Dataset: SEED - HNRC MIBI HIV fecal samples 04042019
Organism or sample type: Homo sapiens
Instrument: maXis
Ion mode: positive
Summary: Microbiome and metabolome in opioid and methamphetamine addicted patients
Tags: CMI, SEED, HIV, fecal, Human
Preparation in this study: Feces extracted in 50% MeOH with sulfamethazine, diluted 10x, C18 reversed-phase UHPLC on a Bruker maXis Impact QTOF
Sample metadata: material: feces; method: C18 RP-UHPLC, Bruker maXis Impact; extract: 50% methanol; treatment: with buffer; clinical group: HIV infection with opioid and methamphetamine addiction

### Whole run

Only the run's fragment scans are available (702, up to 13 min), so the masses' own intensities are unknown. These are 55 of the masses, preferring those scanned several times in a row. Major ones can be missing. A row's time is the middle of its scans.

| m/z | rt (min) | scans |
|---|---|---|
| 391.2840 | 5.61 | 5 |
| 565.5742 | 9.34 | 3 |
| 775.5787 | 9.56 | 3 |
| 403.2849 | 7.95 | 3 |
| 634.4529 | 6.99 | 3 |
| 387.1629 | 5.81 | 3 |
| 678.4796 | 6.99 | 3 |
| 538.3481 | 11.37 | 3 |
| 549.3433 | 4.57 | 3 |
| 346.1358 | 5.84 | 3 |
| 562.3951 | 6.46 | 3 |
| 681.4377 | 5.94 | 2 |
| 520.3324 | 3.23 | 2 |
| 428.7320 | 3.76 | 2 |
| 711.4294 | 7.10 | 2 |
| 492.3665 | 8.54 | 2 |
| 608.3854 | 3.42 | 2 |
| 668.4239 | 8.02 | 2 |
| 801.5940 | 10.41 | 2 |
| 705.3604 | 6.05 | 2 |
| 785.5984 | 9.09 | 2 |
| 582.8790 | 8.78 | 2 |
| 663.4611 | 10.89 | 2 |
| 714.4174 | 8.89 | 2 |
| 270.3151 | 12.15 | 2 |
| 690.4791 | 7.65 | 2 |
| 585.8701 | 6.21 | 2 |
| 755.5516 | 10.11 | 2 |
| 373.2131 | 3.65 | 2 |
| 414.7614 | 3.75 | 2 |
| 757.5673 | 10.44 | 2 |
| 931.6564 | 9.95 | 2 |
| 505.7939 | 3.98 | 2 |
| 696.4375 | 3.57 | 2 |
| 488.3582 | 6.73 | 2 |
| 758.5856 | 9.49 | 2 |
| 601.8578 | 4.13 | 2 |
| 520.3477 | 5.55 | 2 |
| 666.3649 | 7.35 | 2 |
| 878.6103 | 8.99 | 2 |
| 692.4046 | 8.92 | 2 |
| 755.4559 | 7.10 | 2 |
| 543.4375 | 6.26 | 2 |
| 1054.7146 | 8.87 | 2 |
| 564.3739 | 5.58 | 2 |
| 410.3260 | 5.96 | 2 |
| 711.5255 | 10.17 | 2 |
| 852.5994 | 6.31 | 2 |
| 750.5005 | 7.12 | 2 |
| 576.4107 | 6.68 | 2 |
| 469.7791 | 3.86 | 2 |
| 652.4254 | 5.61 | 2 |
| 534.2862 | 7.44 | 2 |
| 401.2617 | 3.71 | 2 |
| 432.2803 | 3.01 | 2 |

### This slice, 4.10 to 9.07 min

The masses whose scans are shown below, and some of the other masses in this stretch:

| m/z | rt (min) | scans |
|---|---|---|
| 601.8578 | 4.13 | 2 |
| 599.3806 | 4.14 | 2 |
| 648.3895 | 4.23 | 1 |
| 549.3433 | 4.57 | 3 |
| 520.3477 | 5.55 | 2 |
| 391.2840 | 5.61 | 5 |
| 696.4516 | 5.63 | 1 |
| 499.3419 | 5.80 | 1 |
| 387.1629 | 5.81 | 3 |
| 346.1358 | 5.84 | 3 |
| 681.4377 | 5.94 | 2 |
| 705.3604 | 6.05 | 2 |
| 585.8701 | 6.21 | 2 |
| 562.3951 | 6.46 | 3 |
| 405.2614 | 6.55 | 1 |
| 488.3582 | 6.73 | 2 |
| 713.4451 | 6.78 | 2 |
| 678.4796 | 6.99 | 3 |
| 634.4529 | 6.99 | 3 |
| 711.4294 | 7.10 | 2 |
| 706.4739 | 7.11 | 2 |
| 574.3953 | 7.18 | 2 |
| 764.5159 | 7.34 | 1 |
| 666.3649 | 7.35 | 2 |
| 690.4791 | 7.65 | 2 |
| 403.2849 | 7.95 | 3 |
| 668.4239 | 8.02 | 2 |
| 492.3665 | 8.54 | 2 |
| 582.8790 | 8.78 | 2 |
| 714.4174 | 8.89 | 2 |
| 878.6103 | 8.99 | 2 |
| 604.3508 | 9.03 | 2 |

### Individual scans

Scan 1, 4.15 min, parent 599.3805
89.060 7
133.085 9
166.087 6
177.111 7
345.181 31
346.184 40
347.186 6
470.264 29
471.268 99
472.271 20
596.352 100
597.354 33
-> Fragments with one fitting formula: 89.060 C4H9O2+.

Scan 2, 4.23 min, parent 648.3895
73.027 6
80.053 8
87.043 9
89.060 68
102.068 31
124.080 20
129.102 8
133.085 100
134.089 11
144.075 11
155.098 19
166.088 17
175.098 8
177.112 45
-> Fragments with one fitting formula: 129.102 C6H13N2O+, 89.060 C4H9O2+. Commonly read as 89.060 (polyethylene glycol unit), though other structures fit.

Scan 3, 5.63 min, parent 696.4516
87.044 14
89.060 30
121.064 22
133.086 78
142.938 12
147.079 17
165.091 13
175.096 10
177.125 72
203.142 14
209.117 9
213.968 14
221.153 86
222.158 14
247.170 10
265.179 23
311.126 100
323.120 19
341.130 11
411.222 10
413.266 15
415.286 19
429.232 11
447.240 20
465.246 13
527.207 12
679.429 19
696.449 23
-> Ion C34H66NO13+, likely [M+NH4]+ of C34H62O13; structure open. (p = 0.90).
Ranked candidates for C34H62O13 [M+NH4]+: CC(C)(C)c1ccc(OCCOCCOCCOCCOCCOCCOCCOCCOCCOCCOCCOCCO)cc1 (in silico): 0.20 | Cc1ccc(C(C)C)c(OCCOCCOCCOCCOCCOCCOCCOCCOCCOCCOCCOCCO)c1: 0.06 | none of these: 0.74
Peaks: 87.044 C4H7O2+ | 89.060 C4H9O2+ | 121.064 C8H9O+ | 147.079 C10H11O+ | 165.091 C10H13O2+ | 175.096 C8H15O4+ | 203.142 C14H19O+ | 209.117 C12H17O3+ | 221.153 C14H21O2+ | 265.179 C16H25O3+ | 411.222 C18H35O10+ | 429.232 C18H37O11+ | 447.240 C18H39O12+ | 696.449 precursor

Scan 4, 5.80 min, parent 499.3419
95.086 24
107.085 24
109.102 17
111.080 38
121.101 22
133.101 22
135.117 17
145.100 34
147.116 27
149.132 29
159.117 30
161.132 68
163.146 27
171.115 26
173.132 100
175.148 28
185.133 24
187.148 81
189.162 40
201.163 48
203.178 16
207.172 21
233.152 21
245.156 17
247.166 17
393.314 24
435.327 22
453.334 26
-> Ion C31H47O5+, likely [M+H]+ of C31H46O5; structure open. (p = 0.85).
Peaks: 107.085 C8H11+ | 109.102 C8H13+ | 111.080 C7H11O+ | 121.101 C9H13+ | 135.117 C10H15+ | 145.100 C11H13+ | 147.116 C11H15+ | 149.132 C11H17+ | 159.117 C12H15+ | 161.132 C12H17+ | 173.132 C13H17+ | 175.148 C13H19+ | 185.133 C14H17+ | 187.148 C14H19+ | 189.162 C14H21+ | 201.163 C15H21+ | 203.178 C15H23+ | 233.152 C15H21O2+ | 393.314 C28H41O+ | 453.334 C30H45O3+ loss of CH2O2

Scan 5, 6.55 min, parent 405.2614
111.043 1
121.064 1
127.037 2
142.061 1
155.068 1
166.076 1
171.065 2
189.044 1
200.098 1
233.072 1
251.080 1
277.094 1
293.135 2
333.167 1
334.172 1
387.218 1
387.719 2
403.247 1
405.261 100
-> Tentative composition C22H38NaO5+. This ion alone may not settle the call.

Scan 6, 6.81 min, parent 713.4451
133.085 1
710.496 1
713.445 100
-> Ion C36H66NaO12+, likely [M+Na]+ of C36H66O12; structure open. This ion alone may not settle the call. (p = 0.91)

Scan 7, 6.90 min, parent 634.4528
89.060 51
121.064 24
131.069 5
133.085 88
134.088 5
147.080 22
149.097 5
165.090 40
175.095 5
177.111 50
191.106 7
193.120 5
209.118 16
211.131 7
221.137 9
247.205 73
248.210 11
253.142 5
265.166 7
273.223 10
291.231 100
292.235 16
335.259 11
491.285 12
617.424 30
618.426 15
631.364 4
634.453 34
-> Formula C33H60O10, ion [M+NH4]+. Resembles Nonoxynol-9 (C(COCCOc1ccc(CCCCCCCCC)cc1)OCCOCCOCCOCCOCCOCCOCCO) but not peak for peak; possibly an isomer. Compound class: Benzenoids / Phenol ethers.
Peaks: 89.060 C4H9O2+ | 121.064 C8H9O+ | 147.080 C10H11O+ | 165.090 C10H13O2+ | 177.111 C8H17O4+ | 191.106 C12H15O2+ | 221.137 C10H21O5+ | 247.205 C17H27O+ | 291.231 C19H31O2+ | 335.259 C24H33N+• | 491.285 C24H43O10+ | 617.424 C33H61O10+ loss of NH3 | 634.453 precursor

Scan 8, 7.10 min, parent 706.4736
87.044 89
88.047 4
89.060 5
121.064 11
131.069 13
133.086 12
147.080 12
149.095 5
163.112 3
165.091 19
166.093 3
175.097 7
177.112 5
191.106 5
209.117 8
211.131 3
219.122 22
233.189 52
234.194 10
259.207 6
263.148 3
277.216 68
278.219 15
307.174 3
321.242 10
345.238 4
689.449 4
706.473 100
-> Ion C36H68NO12+, likely [M+NH4]+ of C36H64O12; structure open. (p = 0.98).
Ranked candidates for C36H64O12 [M+NH4]+: CCCCCCCCc1ccc(OCCOCCOCCOCCOCCOCCOCCOCCOCCOCCOC(C)=O)cc1: 0.20 | CC(=O)OCCOCCOCCOCCOCCOCCOCCOCCOCCOCCOc1ccc(C(C)(C)CC(C)(C)C)cc1 (in silico): 0.13 | none of these: 0.67
Peaks: 87.044 C4H7O2+ | 89.060 C4H9O2+ | 121.064 C8H9O+ | 131.069 C6H11O3+ | 147.080 C10H11O+ | 149.095 C10H13O+ | 165.091 C10H13O2+ | 175.097 C8H15O4+ | 177.112 C8H17O4+ | 191.106 C12H15O2+ | 209.117 C12H17O3+ | 219.122 C10H19O5+ | 233.189 C16H25O+ | 277.216 C18H29O2+ | 321.242 C20H33O3+ | 706.473 precursor

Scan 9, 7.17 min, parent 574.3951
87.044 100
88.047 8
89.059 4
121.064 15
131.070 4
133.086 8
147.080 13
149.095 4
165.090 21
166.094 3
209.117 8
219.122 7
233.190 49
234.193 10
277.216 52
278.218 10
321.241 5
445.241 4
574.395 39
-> Ion C30H56NO9+, likely [M+NH4]+ of C30H52O9; structure open. (p = 0.99).
Ranked candidates for C30H52O9 [M+NH4]+: CC(=O)OCCOCCOCCOCCOCCOCCOCCOc1ccc(C(C)(C)CC(C)(C)C)cc1 (in silico): 0.18 | CCCCCCCCc1ccc(OCCOCCOCCOCCOCCOCCOCCOC(C)=O)cc1: 0.17 | CCCCCCCCc1ccc(OCCOCCOCCOCCOCCOCCOCCOCC=O)cc1: 0.04 | none of these: 0.61
Peaks: 87.044 C4H7O2+ | 89.059 C4H9O2+ | 121.064 C8H9O+ | 131.070 C6H11O3+ | 147.080 C10H11O+ | 165.090 C10H13O2+ | 209.117 C12H17O3+ | 219.122 C10H19O5+ | 233.190 C16H25O+ | 277.216 C18H29O2+ | 321.241 C20H33O3+ | 445.241 C22H37O9+ | 574.395 precursor

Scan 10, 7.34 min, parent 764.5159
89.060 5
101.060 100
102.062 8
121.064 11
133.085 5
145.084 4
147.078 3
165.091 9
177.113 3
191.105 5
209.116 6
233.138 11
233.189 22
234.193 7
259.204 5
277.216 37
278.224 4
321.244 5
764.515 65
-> Ion C39H74NO13+, likely [M+NH4]+ of C39H70O13; structure open. (p = 0.99).
Ranked candidates for C39H70O13 [M+NH4]+: CCCCCCCCc1ccc(OCCOCCOCCOCCOCCOCCOCCOCCOCCOCCOCCOC(=O)CC)cc1 (in silico): 0.08 | CCCCCCCCc1ccc(OCCOCCOCCOCCOCCOCCOCCOCCOCCOCCOCCC(=O)OCC)cc1: 0.08 | CCC(=O)OCCOCCOCCOCCOCCOCCOCCOCCOCCOCCOCCOc1ccc(C(C)(C)CC(C)(C)C)cc1 (in silico): 0.05 | none of these: 0.79
Peaks: 89.060 C4H9O2+ | 101.060 C5H9O2+ | 121.064 C8H9O+ | 165.091 C10H13O2+ | 209.116 C12H17O3+ | 233.138 C11H21O5+ | 233.189 C16H25O+ | 259.204 C18H27O+ | 277.216 C18H29O2+ | 764.515 precursor

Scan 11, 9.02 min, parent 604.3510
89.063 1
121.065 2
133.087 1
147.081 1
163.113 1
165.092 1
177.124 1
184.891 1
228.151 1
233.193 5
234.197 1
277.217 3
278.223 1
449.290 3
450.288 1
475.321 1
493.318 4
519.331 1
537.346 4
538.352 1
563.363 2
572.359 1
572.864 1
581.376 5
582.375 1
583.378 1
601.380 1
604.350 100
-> Fragments with one fitting formula: 121.065 C8H9O+.

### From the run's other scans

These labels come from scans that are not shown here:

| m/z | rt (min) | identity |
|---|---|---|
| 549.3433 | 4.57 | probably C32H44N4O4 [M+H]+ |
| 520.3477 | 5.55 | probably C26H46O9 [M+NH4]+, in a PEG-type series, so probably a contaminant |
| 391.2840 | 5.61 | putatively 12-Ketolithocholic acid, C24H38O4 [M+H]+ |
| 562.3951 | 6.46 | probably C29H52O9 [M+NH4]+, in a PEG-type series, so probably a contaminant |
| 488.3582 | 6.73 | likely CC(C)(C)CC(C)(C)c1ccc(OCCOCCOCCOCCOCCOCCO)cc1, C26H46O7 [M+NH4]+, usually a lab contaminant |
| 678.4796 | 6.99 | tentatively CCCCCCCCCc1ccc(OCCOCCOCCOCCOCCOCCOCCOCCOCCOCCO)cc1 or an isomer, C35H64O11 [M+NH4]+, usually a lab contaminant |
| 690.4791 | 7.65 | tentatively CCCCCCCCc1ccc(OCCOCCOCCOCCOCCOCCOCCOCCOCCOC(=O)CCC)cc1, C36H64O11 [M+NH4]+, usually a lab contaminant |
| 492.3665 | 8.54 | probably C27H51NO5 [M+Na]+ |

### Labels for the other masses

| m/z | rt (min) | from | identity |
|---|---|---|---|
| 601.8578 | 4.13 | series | probably an ethoxylated polymer, in a series with steps of C2H4O |
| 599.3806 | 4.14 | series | probably an ethoxylated polymer, in a series with steps of C2H4O |
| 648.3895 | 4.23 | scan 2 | not assigned |
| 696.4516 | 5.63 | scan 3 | probably C34H62O13 [M+NH4]+, in a PEG-type series, so probably a contaminant |
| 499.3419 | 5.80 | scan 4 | probably C31H46O5 [M+H]+ |
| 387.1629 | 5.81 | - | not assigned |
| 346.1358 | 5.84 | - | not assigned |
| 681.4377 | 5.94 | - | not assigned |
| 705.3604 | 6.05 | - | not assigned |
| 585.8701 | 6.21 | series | probably an ethoxylated polymer, in a series with steps of C2H4O |
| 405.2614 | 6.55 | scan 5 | tentatively C22H38NaO5+ |
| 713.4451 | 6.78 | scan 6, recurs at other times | probably C36H66O12 [M+Na]+ (perhaps background, or a peak's tail) |
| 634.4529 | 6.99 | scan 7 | tentatively Nonoxynol-9 or an isomer, C33H60O10 [M+NH4]+, usually a lab contaminant |
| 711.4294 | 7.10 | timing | probably [M+Na]+ of the molecule that gives 706.4739 (C36H64O12), in a PEG-type series, so probably a contaminant |
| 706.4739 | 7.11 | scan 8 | probably C36H64O12 [M+NH4]+, in a PEG-type series, so probably a contaminant |
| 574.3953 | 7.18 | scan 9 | probably C30H52O9 [M+NH4]+, in a PEG-type series, so probably a contaminant |
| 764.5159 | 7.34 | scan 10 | probably C39H70O13 [M+NH4]+ |
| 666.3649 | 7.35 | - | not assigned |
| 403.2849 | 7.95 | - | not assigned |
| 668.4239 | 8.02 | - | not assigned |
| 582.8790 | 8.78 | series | probably an ethoxylated polymer, in a series with steps of C2H4O |
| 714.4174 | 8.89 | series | probably an ethoxylated polymer, in a series with steps of C2H4O |
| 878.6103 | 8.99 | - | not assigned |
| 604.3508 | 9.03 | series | probably an ethoxylated polymer, in a series with steps of C2H4O |

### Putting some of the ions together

- At 7.11 min, 2 masses probably come from one molecule, C36H64O12, in a PEG-type series, so probably a contaminant: 706.4739 [M+NH4]+ and 711.4294 [M+Na]+.